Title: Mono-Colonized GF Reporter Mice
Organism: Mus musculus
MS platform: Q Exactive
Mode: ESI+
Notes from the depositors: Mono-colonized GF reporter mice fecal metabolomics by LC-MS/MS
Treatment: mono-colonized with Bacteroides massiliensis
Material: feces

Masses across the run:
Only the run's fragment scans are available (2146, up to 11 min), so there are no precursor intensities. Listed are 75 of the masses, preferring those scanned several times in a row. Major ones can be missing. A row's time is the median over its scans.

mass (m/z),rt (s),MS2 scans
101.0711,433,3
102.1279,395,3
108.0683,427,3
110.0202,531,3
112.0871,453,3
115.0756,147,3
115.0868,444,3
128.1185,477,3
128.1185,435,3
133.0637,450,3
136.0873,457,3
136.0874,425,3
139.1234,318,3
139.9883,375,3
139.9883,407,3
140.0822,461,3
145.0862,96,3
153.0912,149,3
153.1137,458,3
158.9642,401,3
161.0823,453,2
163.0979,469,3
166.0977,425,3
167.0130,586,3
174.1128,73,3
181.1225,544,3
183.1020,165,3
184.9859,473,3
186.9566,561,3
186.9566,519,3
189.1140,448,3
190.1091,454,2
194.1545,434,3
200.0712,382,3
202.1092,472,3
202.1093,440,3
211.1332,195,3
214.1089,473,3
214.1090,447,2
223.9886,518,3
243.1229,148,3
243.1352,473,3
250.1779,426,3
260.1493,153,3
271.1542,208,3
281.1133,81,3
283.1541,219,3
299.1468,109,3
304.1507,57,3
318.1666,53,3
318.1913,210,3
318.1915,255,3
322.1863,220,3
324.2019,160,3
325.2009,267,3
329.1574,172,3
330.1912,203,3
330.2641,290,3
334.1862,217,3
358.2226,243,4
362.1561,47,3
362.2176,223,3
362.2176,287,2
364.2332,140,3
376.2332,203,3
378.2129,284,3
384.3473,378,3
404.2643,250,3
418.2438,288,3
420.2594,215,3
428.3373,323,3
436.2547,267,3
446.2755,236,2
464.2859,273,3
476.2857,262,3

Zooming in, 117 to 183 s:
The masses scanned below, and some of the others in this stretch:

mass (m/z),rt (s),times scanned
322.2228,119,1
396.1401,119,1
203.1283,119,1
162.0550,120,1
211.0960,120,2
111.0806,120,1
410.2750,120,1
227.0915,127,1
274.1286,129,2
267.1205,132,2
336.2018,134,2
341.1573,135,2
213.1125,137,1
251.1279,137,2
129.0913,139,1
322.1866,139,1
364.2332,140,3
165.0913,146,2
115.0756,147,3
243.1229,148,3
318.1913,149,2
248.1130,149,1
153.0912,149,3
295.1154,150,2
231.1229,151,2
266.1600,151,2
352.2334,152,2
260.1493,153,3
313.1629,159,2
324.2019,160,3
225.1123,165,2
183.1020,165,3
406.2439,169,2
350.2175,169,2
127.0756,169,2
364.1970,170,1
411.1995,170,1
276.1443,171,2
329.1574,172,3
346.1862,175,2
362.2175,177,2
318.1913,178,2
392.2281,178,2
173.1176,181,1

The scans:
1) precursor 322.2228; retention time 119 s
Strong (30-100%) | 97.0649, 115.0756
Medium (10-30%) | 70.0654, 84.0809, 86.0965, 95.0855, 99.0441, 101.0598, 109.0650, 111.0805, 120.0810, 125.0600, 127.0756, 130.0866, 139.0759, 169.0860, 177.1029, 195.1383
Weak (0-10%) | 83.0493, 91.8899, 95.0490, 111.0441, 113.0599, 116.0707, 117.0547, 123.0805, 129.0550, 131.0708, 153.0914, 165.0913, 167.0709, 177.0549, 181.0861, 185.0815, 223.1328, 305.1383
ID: Ion C15H32NO6+, likely [M+NH4]+ of C15H28O6; structure open.
Peaks:
  83.0493 C5H7O+
  95.0490 C6H7O+
  95.0855 C7H11+
  97.0649 C6H9O+
  99.0441 C5H7O2+
  101.0598 C5H9O2+
  109.0650 C7H9O+
  111.0441 C6H7O2+
  111.0805 C7H11O+
  113.0599 C6H9O2+
  115.0756 C6H11O2+
  117.0547 C5H9O3+
  125.0600 C7H9O2+
  127.0756 C7H11O2+
  129.0550 C6H9O3+
  131.0708 C6H11O3+ (C9H21NO3 lost)
  139.0759 C8H11O2+
  153.0914 C9H13O2+
  165.0913 C10H13O2+
  167.0709 C9H11O3+
  169.0860 C9H13O3+
  195.1383 C12H19O2+
  223.1328 C13H19O3+

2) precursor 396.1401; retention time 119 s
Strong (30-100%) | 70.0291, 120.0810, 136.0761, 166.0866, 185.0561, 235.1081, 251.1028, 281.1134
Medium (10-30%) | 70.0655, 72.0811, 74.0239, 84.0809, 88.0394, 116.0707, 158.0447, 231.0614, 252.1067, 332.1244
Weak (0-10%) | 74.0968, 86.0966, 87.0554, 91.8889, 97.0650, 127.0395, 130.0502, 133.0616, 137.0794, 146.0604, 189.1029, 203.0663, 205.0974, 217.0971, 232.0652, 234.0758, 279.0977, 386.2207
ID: Ion C17H22N3O8+, likely [M+H]+ of C17H21N3O8; structure open.
Chance of each structure for C17H21N3O8 [M+H]+:
  NC(CC(=O)NC(CC(=O)O)C(=O)NC(Cc1ccccc1)C(=O)O)C(=O)O 0.20
  Asp-Asp-Phe, NC(CC(=O)O)C(=O)NC(CC(=O)O)C(=O)NC(Cc1ccccc1)C(=O)O 0.16
  not listed 0.64
Peaks:
  70.0291 C3H4NO+
  70.0655 C4H8N+
  72.0811 C4H10N+
  74.0239 C2H4NO2+
  74.0968 C4H12N+
  84.0809 C5H10N+
  86.0966 C5H12N+
  87.0554 C3H7N2O+
  88.0394 C3H6NO2+
  97.0650 C6H9O+
  116.0707 C5H10NO2+
  120.0810 C8H10N+
  127.0395 C6H7O3+
  130.0502 C5H8NO3+
  133.0616 C4H9N2O3+
  136.0761 C8H10NO+
  146.0604 C9H8NO+
  158.0447 C6H8NO4+
  166.0866 C9H12NO2+
  185.0561 C7H9N2O4+
  189.1029 C11H13N2O+
  203.0663 C7H11N2O5+ (C10H11NO3 lost)
  205.0974 C11H13N2O2+ (C6H9NO6 lost)
  217.0971 C12H13N2O2+ (C5H9NO6 lost)
  231.0614 C8H11N2O6+ (C9H11NO2 lost)
  234.0758 C12H12NO4+ (C5H10N2O4 lost)
  235.1081 C12H15N2O3+ (C5H7NO5 lost)
  251.1028 C12H15N2O4+ (C5H7NO4 lost)
  279.0977 C13H15N2O5+ (C4H7NO3 lost)
  281.1134 C13H17N2O5+ (C4H5NO3 lost)
  332.1244 C16H18N3O5+ (CH2O2 + H2O lost)

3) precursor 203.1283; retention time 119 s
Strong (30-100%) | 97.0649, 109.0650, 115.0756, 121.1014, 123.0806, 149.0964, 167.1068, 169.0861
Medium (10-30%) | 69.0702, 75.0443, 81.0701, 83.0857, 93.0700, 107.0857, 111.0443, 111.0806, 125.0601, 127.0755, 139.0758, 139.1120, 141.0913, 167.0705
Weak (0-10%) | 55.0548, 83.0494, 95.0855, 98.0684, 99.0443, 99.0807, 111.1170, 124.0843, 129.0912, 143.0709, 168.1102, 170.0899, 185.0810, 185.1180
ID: Ion C10H19O4+, likely [M+H]+ of C10H18O4; structure open.
Peaks:
  55.0548 C4H7+ (C6H12O4 lost)
  69.0702 C5H9+ (C5H10O4 lost)
  75.0443 C3H7O2+ (C7H12O2 lost)
  81.0701 C6H9+ (C4H10O4 lost)
  83.0494 C5H7O+ (C5H12O3 lost)
  83.0857 C6H11+ (C4H8O4 lost)
  93.0700 C7H9+
  95.0855 C7H11+ (C3H8O4 lost)
  97.0649 C6H9O+ (C4H10O3 lost)
  99.0443 C5H7O2+ (C5H12O2 lost)
  99.0807 C6H11O+ (C4H8O3 lost)
  107.0857 C8H11+
  109.0650 C7H9O+
  111.0443 C6H7O2+
  111.0806 C7H11O+ (C3H8O3 lost)
  111.1170 C8H15+ (C2H4O4 lost)
  115.0756 C6H11O2+ (C4H8O2 lost)
  125.0601 C7H9O2+
  127.0755 C7H11O2+ (C3H8O2 lost)
  129.0912 C7H13O2+ (C3H6O2 lost)
  139.0758 C8H11O2+
  139.1120 C9H15O+ (CH2O2 + H2O lost)
  141.0913 C8H13O2+ (C2H6O2 lost)
  143.0709 C7H11O3+ (C3H8O lost)
  149.0964 C10H13O+ (3 H2O lost)
  167.1068 C10H15O2+ (2 H2O lost)
  169.0861 C9H13O3+
  185.1180 C10H17O3+ (H2O lost)

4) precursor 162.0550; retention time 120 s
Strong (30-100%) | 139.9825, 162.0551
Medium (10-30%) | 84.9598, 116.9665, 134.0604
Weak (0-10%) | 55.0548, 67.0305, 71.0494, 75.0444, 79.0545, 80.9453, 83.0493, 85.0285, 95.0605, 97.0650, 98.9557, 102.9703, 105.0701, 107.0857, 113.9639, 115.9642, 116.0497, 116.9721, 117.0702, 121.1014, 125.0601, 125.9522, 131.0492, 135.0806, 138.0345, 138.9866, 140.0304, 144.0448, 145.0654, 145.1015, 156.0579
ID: Ion C9H8NO2+, likely [M+H]+ of C9H7NO2; structure open.

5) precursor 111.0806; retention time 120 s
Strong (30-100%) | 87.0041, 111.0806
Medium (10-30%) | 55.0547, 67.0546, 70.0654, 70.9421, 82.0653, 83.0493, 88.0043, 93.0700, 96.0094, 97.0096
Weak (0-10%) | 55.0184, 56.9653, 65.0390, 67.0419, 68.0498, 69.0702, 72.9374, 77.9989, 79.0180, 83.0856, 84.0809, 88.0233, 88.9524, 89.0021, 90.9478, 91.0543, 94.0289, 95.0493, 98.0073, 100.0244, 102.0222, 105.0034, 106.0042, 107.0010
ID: Precursor loses H2O to 93.0700, C2H4 to 83.0493. Small ions: 95.0493 C6H7O+, 93.0700 C7H9+, 83.0856 C6H11+, 83.0493 C5H7O+, 82.0653 C5H8N+, 70.0654 C4H8N+, 69.0702 C5H9+, 68.0498 C4H6N+, 67.0546 C5H7+, 65.0390 C5H5+, 55.0547 C4H7+, 55.0184 C3H3O+. Formula: undetermined. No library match.

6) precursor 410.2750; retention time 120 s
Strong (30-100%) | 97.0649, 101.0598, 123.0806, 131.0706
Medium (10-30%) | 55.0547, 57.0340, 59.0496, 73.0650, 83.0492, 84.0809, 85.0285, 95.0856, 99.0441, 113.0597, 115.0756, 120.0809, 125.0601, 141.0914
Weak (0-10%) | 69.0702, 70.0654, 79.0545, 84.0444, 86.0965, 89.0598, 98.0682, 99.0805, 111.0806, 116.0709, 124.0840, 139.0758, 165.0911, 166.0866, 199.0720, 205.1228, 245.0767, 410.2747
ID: Ion C19H40NO8+, likely [M+NH4]+ of C19H36O8; structure open.
Peaks:
  55.0547 C4H7+
  57.0340 C3H5O+
  59.0496 C3H7O+
  69.0702 C5H9+
  73.0650 C4H9O+
  79.0545 C6H7+
  83.0492 C5H7O+
  85.0285 C4H5O2+
  89.0598 C4H9O2+
  95.0856 C7H11+
  97.0649 C6H9O+
  99.0441 C5H7O2+
  99.0805 C6H11O+
  101.0598 C5H9O2+
  111.0806 C7H11O+
  113.0597 C6H9O2+
  115.0756 C6H11O2+
  125.0601 C7H9O2+
  131.0706 C6H11O3+
  139.0758 C8H11O2+
  141.0914 C8H13O2+
  165.0911 C10H13O2+
  166.0866 C9H12NO2+
  205.1228 C13H17O2+
  410.2747 precursor

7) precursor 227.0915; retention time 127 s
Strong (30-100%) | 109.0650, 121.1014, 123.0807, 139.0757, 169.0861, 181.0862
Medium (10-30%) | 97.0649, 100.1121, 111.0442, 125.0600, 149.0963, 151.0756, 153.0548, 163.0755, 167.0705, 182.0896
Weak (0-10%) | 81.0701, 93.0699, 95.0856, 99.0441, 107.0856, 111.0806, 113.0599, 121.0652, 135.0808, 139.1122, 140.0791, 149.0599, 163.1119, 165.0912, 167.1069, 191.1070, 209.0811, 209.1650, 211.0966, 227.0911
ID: Ion C11H15O5+, likely [M+H]+ of C11H14O5; structure open.
Peaks:
  81.0701 C6H9+ (C5H6O5 lost)
  93.0699 C7H9+ (C4H6O5 lost)
  95.0856 C7H11+ (C4H4O5 lost)
  97.0649 C6H9O+ (C5H6O4 lost)
  99.0441 C5H7O2+ (C6H8O3 lost)
  107.0856 C8H11+ (C3H4O5 lost)
  109.0650 C7H9O+ (C4H6O4 lost)
  111.0442 C6H7O2+ (C5H8O3 lost)
  111.0806 C7H11O+ (C4H4O4 lost)
  113.0599 C6H9O2+ (C5H6O3 lost)
  121.0652 C8H9O+ (C3H6O4 lost)
  125.0600 C7H9O2+ (C4H6O3 lost)
  135.0808 C9H11O+ (C2H4O4 lost)
  139.0757 C8H11O2+ (C3H4O3 lost)
  139.1122 C9H15O+ (C2O4 lost)
  149.0599 C9H9O2+ (C2H6O3 lost)
  149.0963 C10H13O+ (CH2O4 lost)
  151.0756 C9H11O2+ (C2H4O3 lost)
  153.0548 C8H9O3+ (C3H6O2 lost)
  163.0755 C10H11O2+ (CH2O2 + H2O lost)
  165.0912 C10H13O2+ (CH2O3 lost)
  167.0705 C9H11O3+ (C2H4O2 lost)
  169.0861 C9H13O3+ (C2H2O2 lost)
  181.0862 C10H13O3+ (CH2O2 lost)
  209.0811 C11H13O4+ (H2O lost)
  227.0911 precursor

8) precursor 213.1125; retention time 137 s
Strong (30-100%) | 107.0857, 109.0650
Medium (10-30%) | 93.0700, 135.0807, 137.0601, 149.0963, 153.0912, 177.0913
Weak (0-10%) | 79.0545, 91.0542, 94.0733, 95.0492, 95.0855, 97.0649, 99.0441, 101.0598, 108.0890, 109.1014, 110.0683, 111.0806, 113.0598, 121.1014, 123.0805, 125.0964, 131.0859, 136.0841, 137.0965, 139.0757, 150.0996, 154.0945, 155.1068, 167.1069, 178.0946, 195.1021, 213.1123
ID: Composition C11H17O4+; not identified further.
Peaks:
  93.0700 C7H9+ (C4H8O4 lost)
  107.0857 C8H11+ (C3H6O4 lost)
  109.0650 C7H9O+ (C4H8O3 lost)
  125.0964 C8H13O+ (C3H4O3 lost)
  135.0807 C9H11O+ (C2H6O3 lost)
  137.0601 C8H9O2+ (C3H8O2 lost)
  149.0963 C10H13O+ (CH2O2 + H2O lost)
  153.0912 C9H13O2+ (C2H4O2 lost)
  177.0913 C11H13O2+ (2 H2O lost)
  195.1021 C11H15O3+ (H2O lost)
  213.1123 precursor

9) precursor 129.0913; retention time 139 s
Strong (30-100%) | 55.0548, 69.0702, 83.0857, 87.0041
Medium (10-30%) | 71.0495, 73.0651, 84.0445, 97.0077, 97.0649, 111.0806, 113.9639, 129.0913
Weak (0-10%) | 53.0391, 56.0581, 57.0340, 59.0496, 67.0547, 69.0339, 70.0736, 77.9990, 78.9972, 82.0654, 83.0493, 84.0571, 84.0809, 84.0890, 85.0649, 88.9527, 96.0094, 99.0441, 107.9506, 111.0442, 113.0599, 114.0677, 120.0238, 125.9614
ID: Ion C7H13O2+, likely [M+H]+ of C7H12O2; structure open.
Peaks:
  55.0548 C4H7+ (C3H6O2 lost)
  57.0340 C3H5O+ (C4H8O lost)
  59.0496 C3H7O+ (C4H6O lost)
  69.0339 C4H5O+ (C3H8O lost)
  69.0702 C5H9+ (C2H4O2 lost)
  71.0495 C4H7O+ (C3H6O lost)
  73.0651 C4H9O+ (C3H4O lost)
  83.0493 C5H7O+ (C2H6O lost)
  83.0857 C6H11+ (CH2O2 lost)
  85.0649 C5H9O+ (C2H4O lost)
  97.0649 C6H9O+ (CH4O lost)
  99.0441 C5H7O2+ (C2H6 lost)
  111.0806 C7H11O+ (H2O lost)
  129.0913 precursor

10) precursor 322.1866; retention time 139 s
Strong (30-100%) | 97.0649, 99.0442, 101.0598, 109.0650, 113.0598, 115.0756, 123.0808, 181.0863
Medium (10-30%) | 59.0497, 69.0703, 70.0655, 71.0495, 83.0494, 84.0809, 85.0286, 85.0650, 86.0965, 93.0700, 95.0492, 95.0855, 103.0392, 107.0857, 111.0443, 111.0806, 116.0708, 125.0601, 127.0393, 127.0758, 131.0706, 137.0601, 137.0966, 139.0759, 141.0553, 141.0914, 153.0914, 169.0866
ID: Composition C14H28NO7+; not identified further.
Peaks:
  59.0497 C3H7O+
  69.0703 C5H9+
  71.0495 C4H7O+
  83.0494 C5H7O+
  85.0286 C4H5O2+
  85.0650 C5H9O+
  93.0700 C7H9+
  95.0492 C6H7O+
  95.0855 C7H11+
  97.0649 C6H9O+
  99.0442 C5H7O2+
  101.0598 C5H9O2+
  103.0392 C4H7O3+
  107.0857 C8H11+
  109.0650 C7H9O+
  111.0443 C6H7O2+
  111.0806 C7H11O+
  113.0598 C6H9O2+
  115.0756 C6H11O2+
  125.0601 C7H9O2+
  127.0393 C6H7O3+
  127.0758 C7H11O2+ (C7H17NO5 lost)
  131.0706 C6H11O3+ (C8H17NO4 lost)
  137.0601 C8H9O2+
  139.0759 C8H11O2+
  141.0553 C7H9O3+
  141.0914 C8H13O2+ (C6H15NO5 lost)
  153.0914 C9H13O2+
  169.0866 C9H13O3+

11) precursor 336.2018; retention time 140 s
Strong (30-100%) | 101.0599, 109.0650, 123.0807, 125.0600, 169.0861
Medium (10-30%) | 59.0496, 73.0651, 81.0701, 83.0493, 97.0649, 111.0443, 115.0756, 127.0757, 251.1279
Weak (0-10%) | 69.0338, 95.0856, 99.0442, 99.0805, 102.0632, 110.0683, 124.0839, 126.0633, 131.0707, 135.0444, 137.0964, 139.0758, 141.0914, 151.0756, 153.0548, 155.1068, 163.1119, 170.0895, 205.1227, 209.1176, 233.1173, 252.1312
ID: Ion C15H30NO7+, likely [M+NH4]+ of C15H26O7; structure open.
Peaks:
  59.0496 C3H7O+
  69.0338 C4H5O+
  73.0651 C4H9O+
  81.0701 C6H9+
  83.0493 C5H7O+
  95.0856 C7H11+
  97.0649 C6H9O+
  101.0599 C5H9O2+
  109.0650 C7H9O+
  111.0443 C6H7O2+
  115.0756 C6H11O2+
  125.0600 C7H9O2+
  127.0757 C7H11O2+
  135.0444 C8H7O2+
  139.0758 C8H11O2+
  141.0914 C8H13O2+ (C7H17NO5 lost)
  151.0756 C9H11O2+
  153.0548 C8H9O3+
  169.0861 C9H13O3+
  205.1227 C13H17O2+
  209.1176 C12H17O3+
  233.1173 C14H17O3+
  251.1279 C14H19O4+

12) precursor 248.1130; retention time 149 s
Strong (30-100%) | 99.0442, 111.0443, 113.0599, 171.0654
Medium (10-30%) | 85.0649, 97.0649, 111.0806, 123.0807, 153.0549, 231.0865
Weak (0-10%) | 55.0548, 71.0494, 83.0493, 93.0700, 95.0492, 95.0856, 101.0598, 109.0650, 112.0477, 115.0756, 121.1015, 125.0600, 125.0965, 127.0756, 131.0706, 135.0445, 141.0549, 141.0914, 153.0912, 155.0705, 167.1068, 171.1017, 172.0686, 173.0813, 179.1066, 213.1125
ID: Ion C10H18NO6+, likely [M+NH4]+ of C10H14O6; structure open.
Peaks:
  55.0548 C4H7+ (C6H11NO6 lost)
  71.0494 C4H7O+ (C6H11NO5 lost)
  85.0649 C5H9O+ (C5H9NO5 lost)
  93.0700 C7H9+ (C3H9NO6 lost)
  95.0856 C7H11+ (C3H7NO6 lost)
  97.0649 C6H9O+ (C4H9NO5 lost)
  99.0442 C5H7O2+ (C5H11NO4 lost)
  101.0598 C5H9O2+ (C5H9NO4 lost)
  109.0650 C7H9O+ (C3H9NO5 lost)
  111.0443 C6H7O2+ (C4H11NO4 lost)
  111.0806 C7H11O+ (C3H7NO5 lost)
  113.0599 C6H9O2+ (C4H9NO4 lost)
  115.0756 C6H11O2+ (C4H7NO4 lost)
  125.0600 C7H9O2+ (C3H9NO4 lost)
  127.0756 C7H11O2+ (C3H7NO4 lost)
  131.0706 C6H11O3+ (C4H7NO3 lost)
  135.0445 C8H7O2+
  141.0549 C7H9O3+ (C3H9NO3 lost)
  153.0549 C8H9O3+
  153.0912 C9H13O2+ (CH5NO4 lost)
  155.0705 C8H11O3+ (C2H7NO3 lost)
  171.0654 C8H11O4+ (C2H7NO2 lost)
  171.1017 C9H15O3+ (CH3NO3 lost)
  173.0813 C8H13O4+ (C2H5NO2 lost)
  231.0865 C10H15O6+ (NH3 lost)

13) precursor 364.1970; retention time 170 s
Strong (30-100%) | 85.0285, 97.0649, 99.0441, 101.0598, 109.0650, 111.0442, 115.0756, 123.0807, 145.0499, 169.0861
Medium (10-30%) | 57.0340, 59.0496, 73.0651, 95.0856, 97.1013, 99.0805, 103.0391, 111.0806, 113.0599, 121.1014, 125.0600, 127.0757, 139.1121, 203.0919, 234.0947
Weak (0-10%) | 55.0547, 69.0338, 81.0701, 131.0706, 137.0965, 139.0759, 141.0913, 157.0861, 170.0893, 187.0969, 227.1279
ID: Composition C16H30NO8+; not identified further. This ion alone may not settle the call.
Peaks:
  55.0547 C4H7+
  57.0340 C3H5O+
  59.0496 C3H7O+
  69.0338 C4H5O+
  73.0651 C4H9O+
  81.0701 C6H9+
  85.0285 C4H5O2+
  95.0856 C7H11+
  97.0649 C6H9O+
  97.1013 C7H13+
  99.0441 C5H7O2+
  99.0805 C6H11O+
  101.0598 C5H9O2+
  103.0391 C4H7O3+
  109.0650 C7H9O+
  111.0442 C6H7O2+
  111.0806 C7H11O+
  113.0599 C6H9O2+
  115.0756 C6H11O2+
  125.0600 C7H9O2+
  127.0757 C7H11O2+
  131.0706 C6H11O3+
  139.0759 C8H11O2+
  139.1121 C9H15O+
  141.0913 C8H13O2+
  145.0499 C6H9O4+
  157.0861 C8H13O3+
  169.0861 C9H13O3+ (C7H17NO5 lost)
  187.0969 C9H15O4+ (C7H15NO4 lost)
  203.0919 C9H15O5+ (C7H15NO3 lost)
  227.1279 C12H19O4+ (C4H11NO4 lost)

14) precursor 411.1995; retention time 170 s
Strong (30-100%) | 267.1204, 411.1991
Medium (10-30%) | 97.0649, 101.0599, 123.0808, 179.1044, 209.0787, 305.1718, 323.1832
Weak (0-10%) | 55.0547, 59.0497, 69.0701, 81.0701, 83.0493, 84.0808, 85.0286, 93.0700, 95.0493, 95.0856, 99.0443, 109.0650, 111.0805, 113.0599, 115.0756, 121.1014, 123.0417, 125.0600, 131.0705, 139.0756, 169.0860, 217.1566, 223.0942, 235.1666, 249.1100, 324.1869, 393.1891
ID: Ion C19H32NaO8+, likely [M+Na]+ of C19H32O8; structure open.
Peaks:
  55.0547 C4H7+
  59.0497 C3H7O+
  69.0701 C5H9+
  81.0701 C6H9+
  83.0493 C5H7O+
  85.0286 C4H5O2+
  93.0700 C7H9+
  95.0493 C6H7O+
  95.0856 C7H11+
  97.0649 C6H9O+
  99.0443 C5H7O2+
  101.0599 C5H9O2+
  109.0650 C7H9O+
  111.0805 C7H11O+
  113.0599 C6H9O2+
  115.0756 C6H11O2+
  123.0417 C5H8NaO2+
  125.0600 C7H9O2+
  131.0705 C6H11O3+
  139.0756 C8H11O2+
  169.0860 C9H13O3+
  179.1044 C9H16NaO2+
  209.0787 C9H14NaO4+
  217.1566 C13H22NaO+ (C6H10O7 lost)
  223.0942 C10H16NaO4+ (C9H16O4 lost)
  235.1666 C13H24NaO2+ (C6H8O6 lost)
  249.1100 C12H18NaO4+ (C7H14O4 lost)
  267.1204 C12H20NaO5+ (C7H12O3 lost)
  305.1718 C16H26NaO4+ (C3H6O4 lost)
  323.1832 C16H28NaO5+ (C3H4O3 lost)
  393.1891 C19H30NaO7+ (H2O lost)
  411.1991 precursor

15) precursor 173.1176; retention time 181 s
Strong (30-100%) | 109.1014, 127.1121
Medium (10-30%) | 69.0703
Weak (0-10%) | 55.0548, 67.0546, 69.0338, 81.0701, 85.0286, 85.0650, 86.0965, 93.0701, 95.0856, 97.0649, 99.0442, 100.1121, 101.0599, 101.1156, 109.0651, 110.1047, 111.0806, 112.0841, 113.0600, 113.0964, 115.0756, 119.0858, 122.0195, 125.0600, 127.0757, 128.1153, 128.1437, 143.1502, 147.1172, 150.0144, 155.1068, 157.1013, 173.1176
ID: Composition C9H17O3+; not identified further.
Peaks:
  67.0546 C5H7+ (C4H10O3 lost)
  69.0703 C5H9+ (C4H8O3 lost)
  95.0856 C7H11+ (C2H6O3 lost)
  97.0649 C6H9O+ (C3H8O2 lost)
  109.1014 C8H13+ (CH2O2 + H2O lost)
  127.1121 C8H15O+ (CH2O2 lost)
  173.1176 precursor

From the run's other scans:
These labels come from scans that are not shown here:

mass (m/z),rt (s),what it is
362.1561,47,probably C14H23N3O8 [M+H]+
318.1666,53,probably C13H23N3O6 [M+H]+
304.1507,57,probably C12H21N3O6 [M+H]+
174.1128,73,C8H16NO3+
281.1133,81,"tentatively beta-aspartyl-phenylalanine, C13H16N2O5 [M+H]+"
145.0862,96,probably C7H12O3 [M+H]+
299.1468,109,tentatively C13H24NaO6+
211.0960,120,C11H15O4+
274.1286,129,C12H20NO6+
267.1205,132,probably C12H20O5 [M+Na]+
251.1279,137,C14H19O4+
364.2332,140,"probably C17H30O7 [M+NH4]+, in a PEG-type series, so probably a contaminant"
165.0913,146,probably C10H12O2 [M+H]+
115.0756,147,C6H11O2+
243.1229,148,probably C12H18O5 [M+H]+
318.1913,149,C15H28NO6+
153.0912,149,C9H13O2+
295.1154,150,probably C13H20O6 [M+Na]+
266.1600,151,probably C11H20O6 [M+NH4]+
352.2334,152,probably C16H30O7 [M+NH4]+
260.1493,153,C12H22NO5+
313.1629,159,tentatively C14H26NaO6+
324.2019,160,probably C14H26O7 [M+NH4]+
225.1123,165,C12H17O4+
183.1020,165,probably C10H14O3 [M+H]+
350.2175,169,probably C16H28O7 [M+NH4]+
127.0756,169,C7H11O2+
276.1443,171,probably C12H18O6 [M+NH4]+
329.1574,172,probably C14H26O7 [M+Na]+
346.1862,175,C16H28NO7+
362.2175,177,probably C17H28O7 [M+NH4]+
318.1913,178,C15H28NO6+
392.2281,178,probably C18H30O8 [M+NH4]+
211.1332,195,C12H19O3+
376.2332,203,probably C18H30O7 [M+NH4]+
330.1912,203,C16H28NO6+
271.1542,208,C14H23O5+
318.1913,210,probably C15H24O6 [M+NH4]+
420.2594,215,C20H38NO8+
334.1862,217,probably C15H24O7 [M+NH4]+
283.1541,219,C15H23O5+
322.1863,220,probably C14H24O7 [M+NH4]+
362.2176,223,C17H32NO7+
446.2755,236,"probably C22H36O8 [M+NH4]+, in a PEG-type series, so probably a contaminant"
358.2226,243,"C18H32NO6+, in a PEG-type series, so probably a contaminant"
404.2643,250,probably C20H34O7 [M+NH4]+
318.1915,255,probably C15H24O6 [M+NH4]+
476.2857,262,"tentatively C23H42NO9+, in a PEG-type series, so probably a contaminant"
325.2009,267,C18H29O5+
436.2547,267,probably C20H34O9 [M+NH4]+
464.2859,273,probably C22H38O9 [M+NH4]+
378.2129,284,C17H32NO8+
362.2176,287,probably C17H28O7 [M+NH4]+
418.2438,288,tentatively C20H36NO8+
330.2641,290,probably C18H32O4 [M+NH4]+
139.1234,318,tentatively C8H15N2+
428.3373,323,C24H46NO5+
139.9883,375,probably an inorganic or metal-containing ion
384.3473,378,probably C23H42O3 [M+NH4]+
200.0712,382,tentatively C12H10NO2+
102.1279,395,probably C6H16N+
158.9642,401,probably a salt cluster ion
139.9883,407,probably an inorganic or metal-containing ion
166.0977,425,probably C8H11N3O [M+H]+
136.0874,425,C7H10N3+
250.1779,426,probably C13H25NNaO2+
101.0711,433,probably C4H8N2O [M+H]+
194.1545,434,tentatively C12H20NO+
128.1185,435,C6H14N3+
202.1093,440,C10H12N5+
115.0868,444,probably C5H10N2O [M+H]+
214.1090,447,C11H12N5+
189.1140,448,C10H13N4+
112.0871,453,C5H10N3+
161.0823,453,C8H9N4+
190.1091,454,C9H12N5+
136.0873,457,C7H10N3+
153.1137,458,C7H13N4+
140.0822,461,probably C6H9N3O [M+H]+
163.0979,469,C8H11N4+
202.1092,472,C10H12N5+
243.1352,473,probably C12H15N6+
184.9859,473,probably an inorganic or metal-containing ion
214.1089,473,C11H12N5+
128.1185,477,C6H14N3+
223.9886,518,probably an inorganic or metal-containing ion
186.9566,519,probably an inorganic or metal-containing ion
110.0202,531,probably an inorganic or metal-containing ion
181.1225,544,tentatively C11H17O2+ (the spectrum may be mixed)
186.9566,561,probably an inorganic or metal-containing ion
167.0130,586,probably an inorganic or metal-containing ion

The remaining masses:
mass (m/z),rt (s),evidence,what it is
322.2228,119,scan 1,probably C15H28O6 [M+NH4]+
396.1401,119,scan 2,probably C17H21N3O8 [M+H]+
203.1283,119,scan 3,probably C10H18O4 [M+H]+
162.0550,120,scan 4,probably C9H7NO2 [M+H]+
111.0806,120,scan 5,unknown
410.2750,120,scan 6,probably C19H36O8 [M+NH4]+
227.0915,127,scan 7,probably C11H14O5 [M+H]+
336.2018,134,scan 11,probably C15H26O7 [M+NH4]+
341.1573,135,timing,probably [M+Na]+ of the molecule that gives 336.2018 (C15H26O7)
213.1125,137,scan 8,C11H17O4+
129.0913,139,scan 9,probably C7H12O2 [M+H]+
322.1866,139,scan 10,C14H28NO7+
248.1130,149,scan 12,probably C10H14O6 [M+NH4]+
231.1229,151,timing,probably [M+H-H2O]+ of the molecule that gives 266.1600 (C11H20O6)
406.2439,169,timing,probably [M+NH4]+ of the molecule that gives 411.1995 (C19H32O8)
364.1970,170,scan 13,probably C16H30NO8+
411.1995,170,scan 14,probably C19H32O8 [M+Na]+
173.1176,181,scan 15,C9H17O3+
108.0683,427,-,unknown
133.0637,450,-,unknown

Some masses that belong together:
- At 134 s, 2 masses probably come from one molecule, C15H26O7: 336.2018 [M+NH4]+ and 341.1573 [M+Na]+.
- At 151 s, 2 masses probably come from one molecule, C11H20O6: 266.1600 [M+NH4]+ and 231.1229 [M+H-H2O]+.
- At 170 s, 2 masses probably come from one molecule, C19H32O8: 411.1995 [M+Na]+ and 406.2439 [M+NH4]+.